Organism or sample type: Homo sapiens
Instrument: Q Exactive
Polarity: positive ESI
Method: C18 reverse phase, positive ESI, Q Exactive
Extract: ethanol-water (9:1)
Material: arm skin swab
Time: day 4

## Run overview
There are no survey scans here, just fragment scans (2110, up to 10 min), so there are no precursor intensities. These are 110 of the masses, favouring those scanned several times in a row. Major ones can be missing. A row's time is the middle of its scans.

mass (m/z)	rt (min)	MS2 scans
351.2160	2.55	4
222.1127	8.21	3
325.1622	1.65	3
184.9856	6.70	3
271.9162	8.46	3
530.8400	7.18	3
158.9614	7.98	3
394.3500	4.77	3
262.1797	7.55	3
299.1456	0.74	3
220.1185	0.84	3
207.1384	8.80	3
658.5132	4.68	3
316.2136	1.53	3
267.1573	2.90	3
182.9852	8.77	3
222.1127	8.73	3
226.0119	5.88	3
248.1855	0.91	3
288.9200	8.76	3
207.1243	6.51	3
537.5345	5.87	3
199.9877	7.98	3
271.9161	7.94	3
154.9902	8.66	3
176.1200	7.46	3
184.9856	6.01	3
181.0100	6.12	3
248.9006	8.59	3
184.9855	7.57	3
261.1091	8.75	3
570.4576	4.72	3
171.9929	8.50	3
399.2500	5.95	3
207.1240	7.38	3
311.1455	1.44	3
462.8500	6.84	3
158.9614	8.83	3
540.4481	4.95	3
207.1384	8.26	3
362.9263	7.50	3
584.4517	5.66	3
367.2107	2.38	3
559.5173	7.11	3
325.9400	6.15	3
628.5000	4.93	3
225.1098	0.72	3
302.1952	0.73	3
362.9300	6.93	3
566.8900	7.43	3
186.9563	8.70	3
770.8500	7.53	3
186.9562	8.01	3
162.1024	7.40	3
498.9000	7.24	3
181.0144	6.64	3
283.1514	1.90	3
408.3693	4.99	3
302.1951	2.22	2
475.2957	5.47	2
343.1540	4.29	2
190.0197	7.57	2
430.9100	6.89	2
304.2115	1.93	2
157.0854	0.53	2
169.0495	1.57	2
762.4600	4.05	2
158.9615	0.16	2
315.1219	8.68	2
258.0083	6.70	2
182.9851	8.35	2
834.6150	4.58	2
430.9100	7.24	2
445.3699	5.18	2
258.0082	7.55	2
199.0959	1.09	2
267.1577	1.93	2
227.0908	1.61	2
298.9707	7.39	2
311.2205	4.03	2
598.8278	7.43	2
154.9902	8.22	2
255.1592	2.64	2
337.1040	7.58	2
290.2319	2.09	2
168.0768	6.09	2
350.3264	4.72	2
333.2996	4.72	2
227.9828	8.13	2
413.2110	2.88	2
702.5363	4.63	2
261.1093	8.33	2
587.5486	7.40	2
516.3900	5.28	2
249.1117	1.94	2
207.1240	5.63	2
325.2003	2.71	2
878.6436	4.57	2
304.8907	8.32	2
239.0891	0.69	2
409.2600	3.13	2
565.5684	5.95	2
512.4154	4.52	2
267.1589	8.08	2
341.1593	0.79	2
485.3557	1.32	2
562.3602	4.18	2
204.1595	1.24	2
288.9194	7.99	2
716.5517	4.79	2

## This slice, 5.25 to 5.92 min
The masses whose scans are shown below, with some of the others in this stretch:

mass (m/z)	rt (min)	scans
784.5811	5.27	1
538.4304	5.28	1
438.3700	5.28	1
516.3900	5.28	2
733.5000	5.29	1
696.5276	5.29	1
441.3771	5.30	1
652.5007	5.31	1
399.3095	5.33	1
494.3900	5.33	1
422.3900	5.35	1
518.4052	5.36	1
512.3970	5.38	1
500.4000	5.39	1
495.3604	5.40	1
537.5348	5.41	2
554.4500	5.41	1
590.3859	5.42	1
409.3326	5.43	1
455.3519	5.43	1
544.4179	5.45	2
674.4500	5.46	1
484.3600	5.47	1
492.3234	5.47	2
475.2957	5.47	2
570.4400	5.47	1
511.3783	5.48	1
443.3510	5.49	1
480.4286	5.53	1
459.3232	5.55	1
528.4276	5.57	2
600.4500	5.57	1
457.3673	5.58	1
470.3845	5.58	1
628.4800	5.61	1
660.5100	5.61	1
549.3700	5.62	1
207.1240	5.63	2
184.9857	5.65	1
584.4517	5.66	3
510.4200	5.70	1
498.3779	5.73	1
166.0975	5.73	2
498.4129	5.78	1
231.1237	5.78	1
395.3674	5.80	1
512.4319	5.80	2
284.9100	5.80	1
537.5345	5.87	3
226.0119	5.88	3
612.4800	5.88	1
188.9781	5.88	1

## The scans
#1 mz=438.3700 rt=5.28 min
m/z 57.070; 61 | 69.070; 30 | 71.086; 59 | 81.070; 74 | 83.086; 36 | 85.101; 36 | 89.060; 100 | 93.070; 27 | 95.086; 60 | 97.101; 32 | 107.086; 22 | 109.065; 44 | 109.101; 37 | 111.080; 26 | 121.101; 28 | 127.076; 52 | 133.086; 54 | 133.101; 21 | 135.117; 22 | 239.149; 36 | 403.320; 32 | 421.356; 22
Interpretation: Small ions: 135.117 C10H15+, 133.101 C10H13+, 109.101 C8H13+, 107.086 C8H11+, 97.101 C7H13+, 95.086 C7H11+, 93.070 C7H9+, 89.060 C4H9O2+, 85.101 C6H13+, 83.086 C6H11+, 81.070 C6H9+, 71.086 C5H11+, 69.070 C5H9+, 57.070 C4H9+. Often a marker: 89.060 (polyethylene glycol unit); isomers are possible.

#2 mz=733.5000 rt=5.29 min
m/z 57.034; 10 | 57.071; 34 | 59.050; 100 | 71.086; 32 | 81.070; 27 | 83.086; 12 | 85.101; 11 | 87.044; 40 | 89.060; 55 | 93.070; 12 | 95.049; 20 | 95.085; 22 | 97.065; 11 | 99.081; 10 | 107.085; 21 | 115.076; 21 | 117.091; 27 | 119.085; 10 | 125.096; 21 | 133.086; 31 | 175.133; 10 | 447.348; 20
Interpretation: Small ions: 119.085 C9H11+, 107.085 C8H11+, 95.085 C7H11+, 95.049 C6H7O+, 93.070 C7H9+, 89.060 C4H9O2+, 87.044 C4H7O2+, 85.101 C6H13+, 83.086 C6H11+, 81.070 C6H9+, 71.086 C5H11+, 59.050 C3H7O+, 57.071 C4H9+, 57.034 C3H5O+. Often a marker: 89.060 (polyethylene glycol unit); isomers are possible. Ranked ion formulas (unconfirmed): C39H74O10P+, score 0.33.

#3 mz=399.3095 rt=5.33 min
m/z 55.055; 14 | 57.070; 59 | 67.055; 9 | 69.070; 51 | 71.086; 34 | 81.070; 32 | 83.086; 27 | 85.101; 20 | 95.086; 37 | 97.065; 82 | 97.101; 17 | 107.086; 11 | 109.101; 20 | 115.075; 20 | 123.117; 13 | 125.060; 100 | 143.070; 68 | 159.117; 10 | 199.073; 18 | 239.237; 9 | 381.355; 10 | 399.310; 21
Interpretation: Tentative composition C23H43O5+. Confidence 0.74.
Assigned peaks:
399.310 C23H43O5+ precursor
239.237 C16H31O+ (C7H12O4 lost)
159.117 C12H15+
143.070 C7H11O3+
125.060 C7H9O2+
123.117 C9H15+
115.075 C6H11O2+
109.101 C8H13+
107.086 C8H11+
97.101 C7H13+
97.065 C6H9O+
95.086 C7H11+
85.101 C6H13+
83.086 C6H11+
81.070 C6H9+
71.086 C5H11+
69.070 C5H9+
67.055 C5H7+
57.070 C4H9+
55.055 C4H7+

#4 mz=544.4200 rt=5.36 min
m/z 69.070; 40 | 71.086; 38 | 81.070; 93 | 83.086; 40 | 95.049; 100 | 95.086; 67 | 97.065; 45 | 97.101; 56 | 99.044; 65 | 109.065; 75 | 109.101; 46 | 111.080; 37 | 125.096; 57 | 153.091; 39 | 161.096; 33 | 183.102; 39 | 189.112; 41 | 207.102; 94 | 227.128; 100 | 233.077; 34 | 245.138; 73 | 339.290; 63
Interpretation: Tentative composition C30H58NO7+.
Assigned peaks:
339.290 C21H39O3+
245.138 C12H21O5+
227.128 C12H19O4+
207.102 C12H15O3+
189.112 C9H17O4+
183.102 C10H15O3+
161.096 C11H13O+
153.091 C9H13O2+
111.080 C7H11O+
109.101 C8H13+
109.065 C7H9O+
99.044 C5H7O2+
97.101 C7H13+
97.065 C6H9O+
95.086 C7H11+
95.049 C6H7O+
83.086 C6H11+
81.070 C6H9+
71.086 C5H11+
69.070 C5H9+

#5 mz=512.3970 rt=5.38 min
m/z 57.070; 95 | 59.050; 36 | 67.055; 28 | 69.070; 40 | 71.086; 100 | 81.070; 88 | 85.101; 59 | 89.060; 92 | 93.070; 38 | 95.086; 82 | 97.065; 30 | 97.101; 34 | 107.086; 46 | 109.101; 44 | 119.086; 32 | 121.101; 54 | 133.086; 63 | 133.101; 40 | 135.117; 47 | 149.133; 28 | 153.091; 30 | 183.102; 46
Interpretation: Small ions: 149.133 C11H17+, 135.117 C10H15+, 133.101 C10H13+, 133.086 C6H13O3+, 119.086 C9H11+, 109.101 C8H13+, 107.086 C8H11+, 97.101 C7H13+, 95.086 C7H11+, 93.070 C7H9+, 89.060 C4H9O2+, 85.101 C6H13+, 81.070 C6H9+, 71.086 C5H11+, 69.070 C5H9+, 67.055 C5H7+, 59.050 C3H7O+, 57.070 C4H9+. Often a marker: 133.086 (polyethylene glycol unit), 89.060 (polyethylene glycol unit); isomers are possible. Ranked ion formulas (unconfirmed): C29H54NO6+, score 0.33.

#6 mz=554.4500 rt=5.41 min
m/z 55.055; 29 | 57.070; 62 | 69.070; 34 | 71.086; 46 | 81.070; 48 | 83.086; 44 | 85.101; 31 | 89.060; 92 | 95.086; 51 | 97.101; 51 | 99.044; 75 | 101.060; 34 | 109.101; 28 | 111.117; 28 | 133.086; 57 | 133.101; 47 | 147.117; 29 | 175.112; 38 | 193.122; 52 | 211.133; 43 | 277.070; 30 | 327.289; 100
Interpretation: Small ions: 147.117 C11H15+, 133.101 C10H13+, 111.117 C8H15+, 109.101 C8H13+, 101.060 C5H9O2+, 97.101 C7H13+, 95.086 C7H11+, 89.060 C4H9O2+, 85.101 C6H13+, 83.086 C6H11+, 81.070 C6H9+, 71.086 C5H11+, 69.070 C5H9+, 57.070 C4H9+, 55.055 C4H7+. Often a marker: 89.060 (polyethylene glycol unit); isomers are possible.

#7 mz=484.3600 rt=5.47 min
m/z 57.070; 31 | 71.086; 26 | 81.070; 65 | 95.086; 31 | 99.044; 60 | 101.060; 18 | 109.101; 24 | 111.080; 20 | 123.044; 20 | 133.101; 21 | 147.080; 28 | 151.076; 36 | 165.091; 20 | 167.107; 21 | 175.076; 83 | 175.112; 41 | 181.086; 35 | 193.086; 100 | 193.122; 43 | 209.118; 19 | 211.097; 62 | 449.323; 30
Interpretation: Mass differences fit H2O + NH3 to 449.323. Small ions: 133.101 C10H13+, 109.101 C8H13+, 95.086 C7H11+, 81.070 C6H9+, 71.086 C5H11+, 57.070 C4H9+. Ranked ion formulas (unconfirmed): C27H50NO6+, score 0.14.

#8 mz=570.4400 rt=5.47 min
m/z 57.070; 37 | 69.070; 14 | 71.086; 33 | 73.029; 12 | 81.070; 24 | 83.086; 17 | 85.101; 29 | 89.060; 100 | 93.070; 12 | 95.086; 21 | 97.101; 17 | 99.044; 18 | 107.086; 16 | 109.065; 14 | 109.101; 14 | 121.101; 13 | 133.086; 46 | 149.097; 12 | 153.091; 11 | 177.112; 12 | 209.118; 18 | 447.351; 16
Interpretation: Small ions: 149.097 C10H13O+, 109.101 C8H13+, 107.086 C8H11+, 97.101 C7H13+, 95.086 C7H11+, 93.070 C7H9+, 89.060 C4H9O2+, 85.101 C6H13+, 83.086 C6H11+, 81.070 C6H9+, 73.029 C3H5O2+, 71.086 C5H11+, 69.070 C5H9+, 57.070 C4H9+. Often a marker: 89.060 (polyethylene glycol unit); isomers are possible.

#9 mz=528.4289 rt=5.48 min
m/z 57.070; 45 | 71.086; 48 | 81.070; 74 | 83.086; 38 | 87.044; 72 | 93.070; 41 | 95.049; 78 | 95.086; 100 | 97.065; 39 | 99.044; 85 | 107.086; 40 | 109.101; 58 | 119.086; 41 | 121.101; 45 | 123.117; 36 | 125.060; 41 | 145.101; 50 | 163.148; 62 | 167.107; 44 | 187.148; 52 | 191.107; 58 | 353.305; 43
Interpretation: Tentative composition C30H58NO6+. Confidence 0.75.
Assigned peaks:
353.305 C22H41O3+ (C8H17NO3 lost)
191.107 C12H15O2+
187.148 C14H19+
167.107 C10H15O2+
163.148 C12H19+
145.101 C11H13+
125.060 C7H9O2+
123.117 C9H15+
119.086 C9H11+
109.101 C8H13+
107.086 C8H11+
99.044 C5H7O2+
97.065 C6H9O+
95.086 C7H11+
95.049 C6H7O+
93.070 C7H9+
87.044 C4H7O2+
83.086 C6H11+
81.070 C6H9+
71.086 C5H11+
57.070 C4H9+

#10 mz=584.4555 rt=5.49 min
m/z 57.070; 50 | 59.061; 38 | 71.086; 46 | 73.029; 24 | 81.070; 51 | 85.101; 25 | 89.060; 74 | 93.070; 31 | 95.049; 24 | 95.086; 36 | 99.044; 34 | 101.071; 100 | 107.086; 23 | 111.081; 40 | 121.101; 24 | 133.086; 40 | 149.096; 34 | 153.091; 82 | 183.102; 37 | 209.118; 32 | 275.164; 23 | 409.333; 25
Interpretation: Ion C33H62NO7+, likely [M+NH4]+ of C33H58O7; structure open. A better scan would help confirm this. Confidence 0.77.
Assigned peaks:
409.333 C25H45O4+ (C8H17NO3 lost)
275.164 C17H23O3+
209.118 C12H17O3+
183.102 C10H15O3+
153.091 C9H13O2+
149.096 C10H13O+
111.081 C7H11O+
107.086 C8H11+
99.044 C5H7O2+
95.086 C7H11+
95.049 C6H7O+
93.070 C7H9+
85.101 C6H13+
81.070 C6H9+
73.029 C3H5O2+
71.086 C5H11+
57.070 C4H9+

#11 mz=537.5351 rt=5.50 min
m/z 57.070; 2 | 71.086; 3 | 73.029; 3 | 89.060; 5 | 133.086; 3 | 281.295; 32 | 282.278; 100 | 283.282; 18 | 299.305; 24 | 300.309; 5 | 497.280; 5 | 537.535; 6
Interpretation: Tentatively N-[2-(hexadecanoylamino)ethyl]hexadecanamide, CCCCCCCCCCCCCCCC(=O)NCCNC(=O)CCCCCCCCCCCCCCC or a related isomer (C34H68N2O2, [M+H]+). Confidence 0.67. Class: Fatty Acyls.
Assigned peaks:
537.535 C34H69N2O2+ precursor
299.305 C18H39N2O+
282.278 C18H36NO+
281.295 C18H37N2+

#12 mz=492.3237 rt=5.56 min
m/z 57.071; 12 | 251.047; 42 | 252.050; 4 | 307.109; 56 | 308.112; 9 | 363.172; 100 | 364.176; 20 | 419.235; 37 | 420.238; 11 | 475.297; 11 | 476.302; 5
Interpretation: [M+NH4]+ of C28H43O4P; best candidate, uncertain: bis(2,4-ditert-butylphenyl) hydrogen phosphate, CC(C)(C)c1ccc(OP(=O)(O)Oc2ccc(C(C)(C)C)cc2C(C)(C)C)c(C(C)(C)C)c1. Confidence 0.64. Class: Organic phosphoric acids and derivatives.
Chance of each structure for C28H43O4P [M+NH4]+:
0.64 bis(2,4-ditert-butylphenyl) hydrogen phosphate, CC(C)(C)c1ccc(OP(=O)(O)Oc2ccc(C(C)(C)C)cc2C(C)(C)C)c(C(C)(C)C)c1
0.04 bis(2,6-ditert-butylphenyl) hydrogen phosphate, CC(C)(C)c1cccc(C(C)(C)C)c1OP(=O)(O)Oc1c(C(C)(C)C)cccc1C(C)(C)C
0.03 bis(3,5-ditert-butylphenyl) hydrogen phosphate, CC(C)(C)c1cc(OP(=O)(O)Oc2cc(C(C)(C)C)cc(C(C)(C)C)c2)cc(C(C)(C)C)c1
0.29 something else
Assigned peaks:
475.297 C28H44O4P+ (NH3 lost)
419.235 C24H36O4P+ (C4H11N lost)
363.172 C20H28O4P+ (C8H19N lost)
307.109 C16H20O4P+ (C12H27N lost)
251.047 C12H12O4P+

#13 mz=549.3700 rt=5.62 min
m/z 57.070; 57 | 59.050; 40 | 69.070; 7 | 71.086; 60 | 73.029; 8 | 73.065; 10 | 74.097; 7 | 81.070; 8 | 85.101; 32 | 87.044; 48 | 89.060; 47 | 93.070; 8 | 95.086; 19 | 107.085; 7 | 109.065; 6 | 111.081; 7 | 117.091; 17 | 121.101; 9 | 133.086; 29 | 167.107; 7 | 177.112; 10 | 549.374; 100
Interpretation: Small ions: 107.085 C8H11+, 95.086 C7H11+, 93.070 C7H9+, 89.060 C4H9O2+, 87.044 C4H7O2+, 85.101 C6H13+, 81.070 C6H9+, 74.097 C4H12N+, 73.065 C4H9O+, 73.029 C3H5O2+, 71.086 C5H11+, 69.070 C5H9+, 59.050 C3H7O+, 57.070 C4H9+. Often a marker: 89.060 (polyethylene glycol unit); isomers are possible.

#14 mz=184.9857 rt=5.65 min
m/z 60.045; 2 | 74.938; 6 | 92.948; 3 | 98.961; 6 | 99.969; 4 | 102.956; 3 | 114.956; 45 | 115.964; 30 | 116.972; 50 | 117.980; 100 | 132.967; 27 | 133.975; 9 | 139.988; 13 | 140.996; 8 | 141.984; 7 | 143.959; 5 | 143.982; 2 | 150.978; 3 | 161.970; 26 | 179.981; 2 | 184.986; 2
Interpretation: Reads as inorganic or metal-containing ion. Confidence 0.80.

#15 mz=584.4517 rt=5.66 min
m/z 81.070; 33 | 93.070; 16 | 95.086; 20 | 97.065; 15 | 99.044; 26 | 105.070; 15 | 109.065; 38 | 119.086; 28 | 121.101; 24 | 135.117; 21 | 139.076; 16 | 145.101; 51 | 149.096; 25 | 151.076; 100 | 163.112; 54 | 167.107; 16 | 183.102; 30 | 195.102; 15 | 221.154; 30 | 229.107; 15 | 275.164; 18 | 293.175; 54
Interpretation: Tentative composition C33H62NO7+. Confidence 0.63.
Assigned peaks:
293.175 C17H25O4+
275.164 C17H23O3+
229.107 C11H17O5+
221.154 C14H21O2+
195.102 C11H15O3+
183.102 C10H15O3+
167.107 C10H15O2+
163.112 C11H15O+
151.076 C9H11O2+
149.096 C10H13O+
145.101 C11H13+
139.076 C8H11O2+
135.117 C10H15+
119.086 C9H11+
109.065 C7H9O+
105.070 C8H9+
99.044 C5H7O2+
97.065 C6H9O+
95.086 C7H11+
93.070 C7H9+
81.070 C6H9+

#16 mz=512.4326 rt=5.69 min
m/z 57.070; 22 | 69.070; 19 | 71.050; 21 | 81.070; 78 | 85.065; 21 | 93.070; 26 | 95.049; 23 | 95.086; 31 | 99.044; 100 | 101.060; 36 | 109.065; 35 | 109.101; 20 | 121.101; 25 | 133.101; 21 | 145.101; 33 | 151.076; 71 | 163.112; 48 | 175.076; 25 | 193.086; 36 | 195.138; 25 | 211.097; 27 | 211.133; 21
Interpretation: Ion C30H58NO5+, likely [M+NH4]+ of C30H54O5; structure open. A better scan would help confirm this. Confidence 0.70.
Assigned peaks:
211.133 C12H19O3+
211.097 C11H15O4+
195.138 C12H19O2+
193.086 C11H13O3+
175.076 C11H11O2+
163.112 C11H15O+
151.076 C9H11O2+
145.101 C11H13+
133.101 C10H13+
109.101 C8H13+
109.065 C7H9O+
101.060 C5H9O2+
99.044 C5H7O2+
95.086 C7H11+
95.049 C6H7O+
93.070 C7H9+
85.065 C5H9O+
81.070 C6H9+
71.050 C4H7O+
69.070 C5H9+
57.070 C4H9+

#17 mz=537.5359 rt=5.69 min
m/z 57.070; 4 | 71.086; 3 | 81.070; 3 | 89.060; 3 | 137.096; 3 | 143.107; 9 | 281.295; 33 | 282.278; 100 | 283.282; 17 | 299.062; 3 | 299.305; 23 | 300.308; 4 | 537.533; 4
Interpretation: Tentatively N-[2-(hexadecanoylamino)ethyl]hexadecanamide, CCCCCCCCCCCCCCCC(=O)NCCNC(=O)CCCCCCCCCCCCCCC or a related isomer (C34H68N2O2, [M+H]+). Confidence 0.67. Class: Fatty Acyls.
Assigned peaks:
537.533 C34H69N2O2+ precursor
299.305 C18H39N2O+
282.278 C18H36NO+
281.295 C18H37N2+
143.107 C8H15O2+

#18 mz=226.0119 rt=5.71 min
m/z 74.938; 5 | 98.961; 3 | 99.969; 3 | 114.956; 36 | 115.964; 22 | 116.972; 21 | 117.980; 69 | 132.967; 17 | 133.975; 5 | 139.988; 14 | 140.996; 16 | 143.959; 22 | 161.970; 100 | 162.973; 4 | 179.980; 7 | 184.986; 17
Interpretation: Reads as inorganic or metal-containing ion. Confidence 0.80.

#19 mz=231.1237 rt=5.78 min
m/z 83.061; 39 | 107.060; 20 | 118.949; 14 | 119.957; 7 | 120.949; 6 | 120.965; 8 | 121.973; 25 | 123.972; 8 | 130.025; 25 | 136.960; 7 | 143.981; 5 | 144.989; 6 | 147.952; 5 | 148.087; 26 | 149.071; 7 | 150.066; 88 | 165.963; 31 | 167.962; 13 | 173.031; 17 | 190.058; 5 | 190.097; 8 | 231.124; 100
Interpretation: Ion C12H15N4O+, likely [M+H]+ of C12H14N4O; structure open. A better scan would help confirm this. Confidence 0.88.
Assigned peaks:
231.124 C12H15N4O+ precursor
190.097 C10H12N3O+ (C2H3N lost)
150.066 C7H8N3O+ (C5H7N lost)
149.071 C8H9N2O+ (C4H6N2 lost)
148.087 C8H10N3+ (C4H5NO lost)
107.060 C6H7N2+ (C6H8N2O lost)
83.061 C4H7N2+ (C8H8N2O lost)

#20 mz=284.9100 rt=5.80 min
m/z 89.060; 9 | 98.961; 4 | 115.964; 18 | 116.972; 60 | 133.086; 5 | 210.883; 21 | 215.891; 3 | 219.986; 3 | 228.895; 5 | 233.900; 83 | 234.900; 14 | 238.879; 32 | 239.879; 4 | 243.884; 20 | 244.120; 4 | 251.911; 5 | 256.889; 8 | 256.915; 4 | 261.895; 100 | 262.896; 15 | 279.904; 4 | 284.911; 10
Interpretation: Reads as inorganic or metal-containing ion. Confidence 0.80.

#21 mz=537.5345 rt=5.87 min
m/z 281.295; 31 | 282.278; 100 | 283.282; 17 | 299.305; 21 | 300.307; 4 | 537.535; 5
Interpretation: Tentatively N-[2-(hexadecanoylamino)ethyl]hexadecanamide, CCCCCCCCCCCCCCCC(=O)NCCNC(=O)CCCCCCCCCCCCCCC or a related isomer (C34H68N2O2, [M+H]+). Confidence 0.68. Class: Fatty Acyls.
Assigned peaks:
537.535 C34H69N2O2+ precursor
299.305 C18H39N2O+
282.278 C18H36NO+
281.295 C18H37N2+

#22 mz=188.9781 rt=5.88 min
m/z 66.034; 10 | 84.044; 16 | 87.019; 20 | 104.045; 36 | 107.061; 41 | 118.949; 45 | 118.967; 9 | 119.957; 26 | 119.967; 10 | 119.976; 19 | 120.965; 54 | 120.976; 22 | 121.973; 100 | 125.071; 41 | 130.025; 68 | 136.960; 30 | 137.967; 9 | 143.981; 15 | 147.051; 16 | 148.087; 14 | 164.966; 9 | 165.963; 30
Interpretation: Reads as inorganic or metal-containing ion. A better scan would help confirm this. Confidence 0.78.

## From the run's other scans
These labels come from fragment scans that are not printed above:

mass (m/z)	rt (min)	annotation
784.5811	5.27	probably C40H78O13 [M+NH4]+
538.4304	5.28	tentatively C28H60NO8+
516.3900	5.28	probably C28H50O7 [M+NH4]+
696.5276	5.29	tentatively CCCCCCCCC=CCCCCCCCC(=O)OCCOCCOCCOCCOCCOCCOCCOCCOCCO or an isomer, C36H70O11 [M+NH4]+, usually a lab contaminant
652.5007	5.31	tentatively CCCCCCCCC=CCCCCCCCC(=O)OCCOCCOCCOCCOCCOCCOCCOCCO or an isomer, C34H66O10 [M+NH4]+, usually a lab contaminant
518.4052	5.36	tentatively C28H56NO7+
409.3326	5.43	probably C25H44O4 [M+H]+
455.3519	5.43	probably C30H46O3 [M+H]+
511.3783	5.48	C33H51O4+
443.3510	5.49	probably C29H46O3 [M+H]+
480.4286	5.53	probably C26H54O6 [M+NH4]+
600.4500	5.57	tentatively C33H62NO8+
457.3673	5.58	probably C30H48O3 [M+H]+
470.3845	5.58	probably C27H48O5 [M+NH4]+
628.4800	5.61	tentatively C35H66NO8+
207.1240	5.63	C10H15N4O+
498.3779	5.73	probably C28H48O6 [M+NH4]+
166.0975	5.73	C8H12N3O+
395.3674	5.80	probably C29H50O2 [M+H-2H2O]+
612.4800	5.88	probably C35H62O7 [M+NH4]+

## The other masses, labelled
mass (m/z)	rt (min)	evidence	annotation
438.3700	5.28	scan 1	not assigned
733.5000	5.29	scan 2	not assigned
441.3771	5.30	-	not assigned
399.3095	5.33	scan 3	tentatively C23H43O5+
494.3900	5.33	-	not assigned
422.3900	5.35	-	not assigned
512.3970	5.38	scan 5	not assigned
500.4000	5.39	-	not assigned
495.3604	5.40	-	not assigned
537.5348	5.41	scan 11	tentatively N-[2-(hexadecanoylamino)ethyl]hexadecanamide or an isomer, C34H68N2O2 [M+H]+, usually a lab contaminant
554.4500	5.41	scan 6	not assigned
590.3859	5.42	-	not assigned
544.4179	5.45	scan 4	tentatively C30H58NO7+
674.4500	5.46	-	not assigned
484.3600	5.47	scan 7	not assigned
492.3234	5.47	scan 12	tentatively bis(2,4-ditert-butylphenyl) hydrogen phosphate, C28H43O4P [M+NH4]+, usually a lab contaminant
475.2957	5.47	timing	probably [M+H]+ of the molecule that gives 492.3234 (C28H43O4P), usually a lab contaminant
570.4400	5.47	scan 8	not assigned
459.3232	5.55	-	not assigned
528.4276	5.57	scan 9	tentatively C30H58NO6+
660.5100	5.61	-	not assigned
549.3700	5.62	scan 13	not assigned
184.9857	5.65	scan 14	probably an inorganic or metal-containing ion
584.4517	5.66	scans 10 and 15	probably C33H58O7 [M+NH4]+
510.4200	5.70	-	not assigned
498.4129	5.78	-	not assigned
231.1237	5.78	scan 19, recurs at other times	probably C12H14N4O [M+H]+ (perhaps background, or a peak's tail)
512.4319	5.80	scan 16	probably C30H54O5 [M+NH4]+
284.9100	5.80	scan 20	probably an inorganic or metal-containing ion
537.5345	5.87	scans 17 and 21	tentatively N-[2-(hexadecanoylamino)ethyl]hexadecanamide or an isomer, C34H68N2O2 [M+H]+, usually a lab contaminant
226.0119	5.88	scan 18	probably an inorganic or metal-containing ion
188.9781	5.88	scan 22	probably an inorganic or metal-containing ion

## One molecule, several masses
- At 5.47 min, 2 masses probably come from one molecule, tentatively bis(2,4-ditert-butylphenyl) hydrogen phosphate (C28H43O4P), usually a lab contaminant: 492.3234 [M+NH4]+ and 475.2957 [M+H]+.